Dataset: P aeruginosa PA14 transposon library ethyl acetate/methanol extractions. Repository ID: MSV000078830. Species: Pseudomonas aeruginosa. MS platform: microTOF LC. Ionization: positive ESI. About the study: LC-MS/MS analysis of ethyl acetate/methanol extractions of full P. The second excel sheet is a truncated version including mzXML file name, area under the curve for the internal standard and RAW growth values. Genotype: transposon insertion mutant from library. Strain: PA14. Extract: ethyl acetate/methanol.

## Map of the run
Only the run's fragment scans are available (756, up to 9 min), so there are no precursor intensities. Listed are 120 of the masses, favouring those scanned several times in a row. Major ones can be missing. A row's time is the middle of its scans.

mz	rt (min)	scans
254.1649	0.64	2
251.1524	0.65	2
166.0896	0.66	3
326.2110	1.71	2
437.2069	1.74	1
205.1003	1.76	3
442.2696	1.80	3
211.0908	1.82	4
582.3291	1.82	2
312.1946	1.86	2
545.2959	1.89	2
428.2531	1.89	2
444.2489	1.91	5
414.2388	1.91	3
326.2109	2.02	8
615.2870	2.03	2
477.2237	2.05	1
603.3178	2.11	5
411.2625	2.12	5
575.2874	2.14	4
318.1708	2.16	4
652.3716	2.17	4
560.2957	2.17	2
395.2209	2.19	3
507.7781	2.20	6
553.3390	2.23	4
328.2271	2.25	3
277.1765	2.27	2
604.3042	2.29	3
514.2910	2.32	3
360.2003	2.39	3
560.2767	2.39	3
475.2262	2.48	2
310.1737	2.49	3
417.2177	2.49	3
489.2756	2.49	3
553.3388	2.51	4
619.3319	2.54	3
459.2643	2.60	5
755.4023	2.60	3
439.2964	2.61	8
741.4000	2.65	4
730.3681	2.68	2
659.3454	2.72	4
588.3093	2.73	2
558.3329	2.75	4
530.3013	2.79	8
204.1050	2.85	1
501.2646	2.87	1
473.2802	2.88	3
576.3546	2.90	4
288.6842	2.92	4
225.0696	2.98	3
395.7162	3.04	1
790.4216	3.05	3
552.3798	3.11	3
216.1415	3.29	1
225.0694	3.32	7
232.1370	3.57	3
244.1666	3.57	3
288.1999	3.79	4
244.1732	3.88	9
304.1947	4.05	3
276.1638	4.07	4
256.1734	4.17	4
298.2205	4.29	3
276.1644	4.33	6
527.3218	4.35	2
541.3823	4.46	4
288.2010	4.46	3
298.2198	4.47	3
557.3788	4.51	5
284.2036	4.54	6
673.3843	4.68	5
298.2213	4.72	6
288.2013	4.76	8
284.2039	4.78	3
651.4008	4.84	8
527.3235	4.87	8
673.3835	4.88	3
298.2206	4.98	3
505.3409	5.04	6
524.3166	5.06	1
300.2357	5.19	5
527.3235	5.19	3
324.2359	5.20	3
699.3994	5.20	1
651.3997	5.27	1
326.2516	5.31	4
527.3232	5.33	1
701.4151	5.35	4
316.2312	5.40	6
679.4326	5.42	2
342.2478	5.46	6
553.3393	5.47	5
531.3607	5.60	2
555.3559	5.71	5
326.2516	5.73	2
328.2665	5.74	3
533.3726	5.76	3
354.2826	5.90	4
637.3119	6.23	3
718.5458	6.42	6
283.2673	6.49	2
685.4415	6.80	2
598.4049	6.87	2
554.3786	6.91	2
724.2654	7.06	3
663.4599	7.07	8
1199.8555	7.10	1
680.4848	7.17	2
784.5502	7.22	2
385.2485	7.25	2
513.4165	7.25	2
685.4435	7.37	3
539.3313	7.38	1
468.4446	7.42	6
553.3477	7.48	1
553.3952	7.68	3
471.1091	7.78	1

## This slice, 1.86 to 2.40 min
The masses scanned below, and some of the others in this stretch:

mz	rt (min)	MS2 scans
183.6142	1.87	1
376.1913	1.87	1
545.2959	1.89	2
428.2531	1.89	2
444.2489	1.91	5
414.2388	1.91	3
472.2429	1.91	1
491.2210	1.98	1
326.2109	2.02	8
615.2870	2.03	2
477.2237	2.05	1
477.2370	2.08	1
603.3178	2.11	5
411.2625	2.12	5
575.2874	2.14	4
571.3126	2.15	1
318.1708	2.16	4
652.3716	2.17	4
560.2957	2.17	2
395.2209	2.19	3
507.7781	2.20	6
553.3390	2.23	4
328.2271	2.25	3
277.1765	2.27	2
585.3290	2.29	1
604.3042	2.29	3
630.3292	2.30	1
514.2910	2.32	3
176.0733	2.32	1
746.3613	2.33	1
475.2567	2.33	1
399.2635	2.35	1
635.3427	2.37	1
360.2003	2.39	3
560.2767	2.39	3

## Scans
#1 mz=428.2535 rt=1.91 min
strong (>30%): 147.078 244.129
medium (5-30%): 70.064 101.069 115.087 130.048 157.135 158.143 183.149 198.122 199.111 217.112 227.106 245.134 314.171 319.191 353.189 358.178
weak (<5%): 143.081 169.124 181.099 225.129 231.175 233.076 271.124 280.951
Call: Likely formula C19H33N5O6 ([M+H]+, ion C19H34N5O6+). Class: Polypeptides. A better scan would help confirm this.
Ranked candidates for C19H33N5O6 [M+H]+:
- CCC(C)C(NC(=O)C(C)N)C(=O)N1CCCC1C(=O)NC(CCC(N)=O)C(=O)O (in silico) (0.11)
- CC(C)CC(NC(=O)C(C)N)C(=O)N1CCCC1C(=O)NC(CCC(N)=O)C(=O)O (in silico) (0.07)
- something else (0.82)
Assigned peaks:
- 70.064 C4H8N+
- 115.087 C5H11N2O+
- 143.081 C6H11N2O2+
- 157.135 C8H17N2O+
- 169.124 C10H17O2+
- 181.099 C14H13+
- 183.149 C10H19N2O+
- 198.122 C9H16N3O2+
- 199.111 C14H15O+
- 225.129 C16H17O+
- 227.106 C15H15O2+
- 231.175 C16H23O+
- 233.076 C8H13N2O6+
- 244.129 C10H18N3O4+
- 314.171 C14H24N3O5+

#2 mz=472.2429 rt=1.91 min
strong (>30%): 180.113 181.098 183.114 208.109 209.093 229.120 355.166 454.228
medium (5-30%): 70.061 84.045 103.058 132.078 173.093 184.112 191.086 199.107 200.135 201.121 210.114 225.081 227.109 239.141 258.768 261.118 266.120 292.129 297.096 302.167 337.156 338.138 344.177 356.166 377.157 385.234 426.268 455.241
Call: Likely formula C20H33N5O8 ([M+H]+, ion C20H34N5O8+). A better scan would help confirm this.
Assigned peaks:
- 84.045 C4H6NO+
- 173.093 C7H13N2O3+
- 180.113 C9H14N3O+
- 181.098 C9H13N2O2+
- 183.114 C9H15N2O2+
- 184.112 C13H14N+
- 191.086 C15H11+
- 199.107 C9H15N2O3+
- 209.093 C10H13N2O3+
- 225.081 C5H13N4O6+
- 227.109 C15H15O2+
- 261.118 C9H17N4O5+
- 292.129 C14H18N3O4+
- 297.096 C14H17O7+
- 302.167 C8H24N5O7+
- 344.177 C10H26N5O8+
- 454.228 C20H32N5O7+

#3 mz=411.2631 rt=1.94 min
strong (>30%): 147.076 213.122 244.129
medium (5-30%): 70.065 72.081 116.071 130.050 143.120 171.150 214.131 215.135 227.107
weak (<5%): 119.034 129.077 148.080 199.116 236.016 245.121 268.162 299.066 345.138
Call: Tentatively CC(C)C(N)C(=O)NC(C(=O)N1CCCC1C(=O)N1CCCC1C(=O)O)C(C)C or a related isomer (C20H34N4O5, [M+H]+). A better scan would help confirm this.
Assigned peaks:
- 70.065 C4H8N+
- 72.081 C4H10N+
- 116.071 C5H10NO2+
- 129.077 C4H9N4O+
- 130.050 C5H8NO3+
- 147.076 C5H11N2O3+
- 171.150 C9H19N2O+
- 213.122 C10H17N2O3+
- 244.129 C10H18N3O4+

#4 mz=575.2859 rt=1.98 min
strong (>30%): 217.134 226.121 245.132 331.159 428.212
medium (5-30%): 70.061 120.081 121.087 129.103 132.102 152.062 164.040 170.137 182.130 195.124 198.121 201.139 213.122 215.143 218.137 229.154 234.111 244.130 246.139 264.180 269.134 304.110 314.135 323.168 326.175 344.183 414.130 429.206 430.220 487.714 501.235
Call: Tentatively NC(=O)CCC(NC(=O)C1CCCN1C(=O)C1CCCN1C(=O)C(N)Cc1ccccc1)C(=O)NC(CO)C(=O)O or a related isomer (C27H38N6O8, [M+H]+). Class: Polypeptides. A better scan would help confirm this.
Assigned peaks:
- 120.081 C8H10N+
- 121.087 C5H13O3+
- 129.103 C6H13N2O+
- 132.102 C6H14NO2+
- 201.139 C13H17N2+
- 213.122 C10H17N2O3+
- 215.143 C15H19O+
- 217.134 C13H17N2O+
- 229.154 C11H21N2O3+
- 245.132 C19H17+
- 326.175 C20H24NO3+
- 414.130 C20H20N3O7+
- 501.235 C25H33N4O7+

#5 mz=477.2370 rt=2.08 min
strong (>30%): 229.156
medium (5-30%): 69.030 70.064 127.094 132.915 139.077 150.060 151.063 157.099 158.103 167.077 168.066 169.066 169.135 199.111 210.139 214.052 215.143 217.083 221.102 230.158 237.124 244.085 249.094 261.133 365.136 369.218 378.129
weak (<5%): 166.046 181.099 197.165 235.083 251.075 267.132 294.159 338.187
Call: Likely formula C20H36N4O7S ([M+H]+, ion C20H37N4O7S+). A better scan would help confirm this.
Ranked candidates for C20H36N4O7S [M+H]+:
- CCC(C)C(NC(=O)C1CCCN1C(=O)C(CCS(C)=O)NC(=O)C(N)C(C)O)C(=O)O (in silico) (0.07)
- CC(C)CC(NC(=O)C1CCCN1C(=O)C(CCS(C)=O)NC(=O)C(N)C(C)O)C(=O)O (in silico) (0.03)
- something else (0.90)
Assigned peaks:
- 70.064 C4H8N+
- 139.077 C8H11O2+
- 150.060 C5H12NO2S+
- 157.099 C7H13N2O2+
- 166.046 C3H8N3O5+
- 168.066 C8H10NO3+
- 169.135 C9H17N2O+
- 197.165 C11H21N2O+
- 199.111 C14H15O+
- 214.052 C9H12NO3S+
- 215.143 C15H19O+
- 217.083 C8H13N2O5+
- 229.156 C11H21N2O3+
- 294.159 C18H20N3O+
- 365.136 C14H25N2O7S+
- 378.129 C14H24N3O7S+

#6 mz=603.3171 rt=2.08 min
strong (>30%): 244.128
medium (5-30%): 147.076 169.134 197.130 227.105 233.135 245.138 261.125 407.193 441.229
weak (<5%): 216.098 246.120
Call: Best ion formula, uncertain: C29H43N6O8+.
Ranked candidates for C29H42N6O8 [M+H]+:
- CC(C)C(N)C(=O)N1CCCC1C(=O)NC(Cc1ccc(O)cc1)C(=O)N1CCCC1C(=O)NC(CCC(N)=O)C(=O)O (0.32)
- something else (0.68)
Assigned peaks:
- 147.076 C5H11N2O3+
- 169.134 C9H17N2O+
- 216.098 C8H14N3O4+
- 246.120 C8H16N5O4+

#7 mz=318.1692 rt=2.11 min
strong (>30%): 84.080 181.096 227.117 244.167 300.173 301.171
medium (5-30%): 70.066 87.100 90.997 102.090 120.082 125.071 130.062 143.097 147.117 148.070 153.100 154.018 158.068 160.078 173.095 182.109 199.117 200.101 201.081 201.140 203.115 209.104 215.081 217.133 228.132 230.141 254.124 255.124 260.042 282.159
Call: Best ion formula, uncertain: C18H24NO4+. A better scan would help confirm this.

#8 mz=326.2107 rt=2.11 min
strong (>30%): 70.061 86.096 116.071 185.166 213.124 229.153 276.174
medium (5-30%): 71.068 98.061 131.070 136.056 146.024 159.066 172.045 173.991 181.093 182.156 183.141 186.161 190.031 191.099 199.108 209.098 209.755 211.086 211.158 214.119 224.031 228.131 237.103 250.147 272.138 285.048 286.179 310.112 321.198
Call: Likely formula C16H27N3O4 ([M+H]+, ion C16H28N3O4+). A better scan would help confirm this.
Ranked candidates for C16H27N3O4 [M+H]+:
- Ile-Pro-Pro, CCC(C)C(N)C(=O)N1CCCC1C(=O)N1CCCC1C(=O)O (0.29)
- Leu-Pro-Pro, CC(C)CC(N)C(=O)N1CCCC1C(=O)N1CCCC1C(=O)O (0.26)
- something else (0.45)
Assigned peaks:
- 86.096 C5H12N+
- 98.061 C5H8NO+
- 116.071 C5H10NO2+
- 131.070 C6H11O3+
- 159.066 C7H11O4+
- 185.166 C10H21N2O+
- 186.161 C9H20N3O+
- 199.108 C9H15N2O3+
- 213.124 C10H17N2O3+
- 214.119 C9H16N3O3+
- 229.153 C11H21N2O3+
- 286.179 C13H24N3O4+

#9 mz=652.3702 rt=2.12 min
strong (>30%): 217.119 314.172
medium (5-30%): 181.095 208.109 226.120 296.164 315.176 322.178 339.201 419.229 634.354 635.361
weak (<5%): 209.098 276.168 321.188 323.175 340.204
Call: Likely formula C30H49N7O9 ([M+H]+, ion C30H50N7O9+). Class: Polypeptides.
Ranked candidates for C30H49N7O9 [M+H]+:
- CC(C)CC(NC(=O)C1CCCN1C(=O)C(N)CCC(N)=O)C(=O)N1CCCC1C(=O)N1CCCC1C(=O)NC(C(=O)O)C(C)O (in silico) (0.13)
- something else (0.87)
Assigned peaks:
- 208.109 C10H14N3O2+
- 323.175 C20H23N2O2+
- 634.354 C30H48N7O8+

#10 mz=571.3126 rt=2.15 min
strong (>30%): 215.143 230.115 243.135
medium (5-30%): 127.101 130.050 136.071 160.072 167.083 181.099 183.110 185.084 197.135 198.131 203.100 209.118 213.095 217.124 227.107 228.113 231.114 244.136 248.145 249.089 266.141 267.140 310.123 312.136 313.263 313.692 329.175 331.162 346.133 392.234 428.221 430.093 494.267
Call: Likely formula C25H42N6O9 ([M+H]+, ion C25H43N6O9+). A better scan would help confirm this.
Ranked candidates for C25H42N6O9 [M+H]+:
- CCC(C)C(NC(=O)C(N)CCC(=O)O)C(=O)NC(C(=O)N1CCCC1C(=O)NC(CC(N)=O)C(=O)O)C(C)C (0.40)
- something else (0.60)
Assigned peaks:
- 130.050 C5H8NO3+
- 136.071 C3H10N3O3+
- 160.072 C5H10N3O3+
- 167.083 C8H11N2O2+
- 181.099 C14H13+
- 183.110 C4H15N4O4+
- 209.118 C12H17O3+
- 215.143 C15H19O+
- 217.124 C14H17O2+
- 227.107 C15H15O2+
- 228.113 C13H14N3O+
- 230.115 C9H16N3O4+
- 231.114 C13H15N2O2+
- 248.145 C18H18N+
- 346.133 C12H20N5O7+
- 428.221 C23H30N3O5+

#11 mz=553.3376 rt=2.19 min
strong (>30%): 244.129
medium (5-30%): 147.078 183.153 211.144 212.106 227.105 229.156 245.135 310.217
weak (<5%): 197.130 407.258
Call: Tentatively CC(C)CC(N)C(=O)N1CCCC1C(=O)NC(C(=O)N1CCCC1C(=O)NC(CCC(N)=O)C(=O)O)C(C)C or a related isomer (C26H44N6O7, [M+H]+).
Assigned peaks:
- 147.078 C5H11N2O3+
- 197.130 C10H17N2O2+
- 211.144 C11H19N2O2+
- 229.156 C11H21N2O3+
- 244.129 C10H18N3O4+
- 310.217 C21H28NO+

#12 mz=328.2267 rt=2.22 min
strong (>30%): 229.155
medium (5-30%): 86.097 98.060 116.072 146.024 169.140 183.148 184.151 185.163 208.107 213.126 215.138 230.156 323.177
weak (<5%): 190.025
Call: Best ion formula, uncertain: C16H30N3O4+. A better scan would help confirm this.
Ranked candidates for C16H29N3O4 [M+H]+:
- Ile-Pro-Val, CCC(C)C(N)C(=O)N1CCCC1C(=O)NC(C(=O)O)C(C)C (0.15)
- CCC(C)C(NC(=O)C1CCCN1C(=O)C(N)C(C)C)C(=O)O (0.06)
- Leu-Pro-Val, CC(C)CC(N)C(=O)N1CCCC1C(=O)NC(C(=O)O)C(C)C (0.04)
- something else (0.75)
Assigned peaks:
- 86.097 C5H12N+
- 98.060 C5H8NO+
- 116.072 C5H10NO2+
- 183.148 C10H19N2O+
- 185.163 C10H21N2O+
- 215.138 C10H19N2O3+
- 229.155 C11H21N2O3+

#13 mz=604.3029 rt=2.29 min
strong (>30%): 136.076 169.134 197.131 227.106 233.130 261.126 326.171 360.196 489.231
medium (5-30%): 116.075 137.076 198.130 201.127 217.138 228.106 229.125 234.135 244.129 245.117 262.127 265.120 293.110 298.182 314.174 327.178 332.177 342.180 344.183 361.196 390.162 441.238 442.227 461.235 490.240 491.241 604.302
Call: Likely beta-casochemotide-1, CC(C)C(NC(=O)C1CCCN1C(=O)C(N)Cc1ccc(O)cc1)C(=O)NC(CCC(=O)O)C(=O)N1CCCC1C(=O)O or a close isomer (C29H41N5O9, [M+H]+). Class: Polypeptides.
Assigned peaks:
- 136.076 C8H10NO+
- 169.134 C9H17N2O+
- 198.130 C14H16N+
- 201.127 C14H17O+
- 227.106 C15H15O2+
- 228.106 C7H18NO7+
- 244.129 C10H18N3O4+
- 245.117 C15H17O3+
- 298.182 C19H24NO2+
- 461.235 C23H33N4O6+
- 489.231 C24H33N4O7+
- 491.241 C25H35N2O8+
- 604.302 C29H42N5O9+ (precursor)

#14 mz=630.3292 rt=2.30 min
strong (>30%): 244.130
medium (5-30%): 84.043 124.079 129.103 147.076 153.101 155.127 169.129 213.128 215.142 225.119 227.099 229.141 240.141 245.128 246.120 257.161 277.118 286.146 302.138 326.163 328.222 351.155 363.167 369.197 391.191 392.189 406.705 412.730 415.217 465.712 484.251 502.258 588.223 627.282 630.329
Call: Likely formula C30H43N7O8 ([M+H]+, ion C30H44N7O8+). Class: Polypeptides. A better scan would help confirm this.
Ranked candidates for C30H43N7O8 [M+H]+:
- NCCCCC(NC(=O)C1CCC(=O)N1)C(=O)NC(Cc1ccccc1)C(=O)N1CCCC1C(=O)NC(CCC(N)=O)C(=O)O (in silico) (0.18)
- something else (0.82)
Assigned peaks:
- 129.103 C6H13N2O+
- 147.076 C5H11N2O3+
- 153.101 C8H13N2O+
- 213.128 C15H17O+
- 215.142 C15H19O+
- 225.119 C6H17N4O5+
- 227.099 C5H15N4O6+
- 245.128 C14H17N2O2+
- 246.120 C8H16N5O4+
- 257.161 C11H21N4O3+
- 369.197 C13H29N4O8+
- 415.217 C18H31N4O7+
- 630.329 C30H44N7O8+ (precursor)

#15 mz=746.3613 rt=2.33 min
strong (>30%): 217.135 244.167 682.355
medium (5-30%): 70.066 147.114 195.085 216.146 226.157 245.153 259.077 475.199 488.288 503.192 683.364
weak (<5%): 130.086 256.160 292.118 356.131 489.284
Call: Likely formula C35H51N7O9S ([M+H]+, ion C35H52N7O9S+). Class: Polypeptides.
Ranked candidates for C35H51N7O9S [M+H]+:
- CS(=O)CCC(NC(=O)C1CCC(=O)N1)C(=O)N1CCCC1C(=O)NC(Cc1ccccc1)C(=O)N1CCCC1C(=O)NC(CCCCN)C(=O)O (in silico) (0.22)
- something else (0.78)
Assigned peaks:
- 70.066 C4H8N+
- 130.086 C6H12NO2+
- 147.114 C6H15N2O2+
- 216.146 C8H18N5O2+

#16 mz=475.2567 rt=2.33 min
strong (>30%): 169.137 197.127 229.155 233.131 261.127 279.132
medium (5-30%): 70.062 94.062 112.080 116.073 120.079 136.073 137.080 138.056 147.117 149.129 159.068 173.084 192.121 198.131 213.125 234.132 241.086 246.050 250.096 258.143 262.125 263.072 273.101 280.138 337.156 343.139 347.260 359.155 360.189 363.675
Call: Likely formula C24H34N4O6 ([M+H]+, ion C24H35N4O6+). Class: Polypeptides. A better scan would help confirm this.
Ranked candidates for C24H34N4O6 [M+H]+:
- CC(C)C(N)C(=O)N1CCCC1C(=O)NC(Cc1ccc(O)cc1)C(=O)N1CCCC1C(=O)O (in silico) (0.15)
- something else (0.85)
Assigned peaks:
- 120.079 C8H10N+
- 138.056 C7H8NO2+
- 147.117 C11H15+
- 149.129 C6H17N2O2+
- 197.127 C10H17N2O2+
- 229.155 C11H21N2O3+
- 233.131 C18H17+
- 241.086 C15H13O3+
- 246.050 C11H8N3O4+
- 250.096 C15H12N3O+
- 258.143 C11H20N3O4+
- 261.127 C19H17O+
- 262.125 C11H20NO6+
- 273.101 C13H13N4O3+
- 343.139 C17H19N4O4+
- 347.260 C22H35O3+
- 360.189 C19H26N3O4+

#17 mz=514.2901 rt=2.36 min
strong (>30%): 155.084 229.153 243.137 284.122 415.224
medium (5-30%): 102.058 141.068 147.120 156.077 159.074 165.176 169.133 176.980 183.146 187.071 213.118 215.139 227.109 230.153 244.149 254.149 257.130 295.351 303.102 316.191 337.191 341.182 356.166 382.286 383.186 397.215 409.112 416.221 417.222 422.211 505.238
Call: Likely formula C23H39N5O8 ([M+H]+, ion C23H40N5O8+). A better scan would help confirm this.
Assigned peaks:
- 155.084 C12H11+
- 156.077 C6H10N3O2+
- 169.133 C9H17N2O+
- 176.980 C3HN2O7+
- 187.071 C7H11N2O4+
- 213.118 C5H17N4O5+
- 215.139 C10H19N2O3+
- 229.153 C11H21N2O3+
- 243.137 C16H19O2+
- 254.149 C12H20N3O3+
- 316.191 C19H26NO3+
- 416.221 C22H30N3O5+

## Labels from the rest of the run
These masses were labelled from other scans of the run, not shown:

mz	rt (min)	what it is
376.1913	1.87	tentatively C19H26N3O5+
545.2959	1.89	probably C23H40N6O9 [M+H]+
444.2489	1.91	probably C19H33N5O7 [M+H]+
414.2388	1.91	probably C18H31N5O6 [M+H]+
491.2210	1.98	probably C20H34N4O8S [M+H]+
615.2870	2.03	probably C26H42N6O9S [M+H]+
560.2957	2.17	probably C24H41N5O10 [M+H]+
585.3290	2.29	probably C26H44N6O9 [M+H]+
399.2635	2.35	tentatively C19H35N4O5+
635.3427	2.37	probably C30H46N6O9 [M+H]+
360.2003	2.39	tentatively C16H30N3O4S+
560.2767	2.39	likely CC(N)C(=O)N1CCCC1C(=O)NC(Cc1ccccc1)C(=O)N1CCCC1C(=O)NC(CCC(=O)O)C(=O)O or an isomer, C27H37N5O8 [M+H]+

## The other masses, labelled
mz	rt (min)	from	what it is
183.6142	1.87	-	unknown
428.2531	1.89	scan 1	probably C19H33N5O6 [M+H]+
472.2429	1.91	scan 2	probably C20H33N5O8 [M+H]+
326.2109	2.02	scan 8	probably C16H27N3O4 [M+H]+
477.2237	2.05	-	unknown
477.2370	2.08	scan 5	probably C20H36N4O7S [M+H]+
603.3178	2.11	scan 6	tentatively C29H43N6O8+
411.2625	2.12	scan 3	tentatively CC(C)C(N)C(=O)NC(C(=O)N1CCCC1C(=O)N1CCCC1C(=O)O)C(C)C or an isomer, C20H34N4O5 [M+H]+
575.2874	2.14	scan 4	tentatively NC(=O)CCC(NC(=O)C1CCCN1C(=O)C1CCCN1C(=O)C(N)Cc1ccccc1)C(=O)NC(CO)C(=O)O or an isomer, C27H38N6O8 [M+H]+
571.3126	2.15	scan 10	probably C25H42N6O9 [M+H]+
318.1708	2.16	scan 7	tentatively C18H24NO4+
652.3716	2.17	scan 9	probably C30H49N7O9 [M+H]+
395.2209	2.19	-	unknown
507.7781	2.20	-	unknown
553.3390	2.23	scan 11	tentatively CC(C)CC(N)C(=O)N1CCCC1C(=O)NC(C(=O)N1CCCC1C(=O)NC(CCC(N)=O)C(=O)O)C(C)C or an isomer, C26H44N6O7 [M+H]+
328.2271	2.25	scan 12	tentatively C16H30N3O4+
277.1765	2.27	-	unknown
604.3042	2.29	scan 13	likely beta-casochemotide-1 or an isomer, C29H41N5O9 [M+H]+
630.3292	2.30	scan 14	probably C30H43N7O8 [M+H]+
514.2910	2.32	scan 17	probably C23H39N5O8 [M+H]+
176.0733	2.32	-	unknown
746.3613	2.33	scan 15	probably C35H51N7O9S [M+H]+
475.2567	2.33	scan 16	probably C24H34N4O6 [M+H]+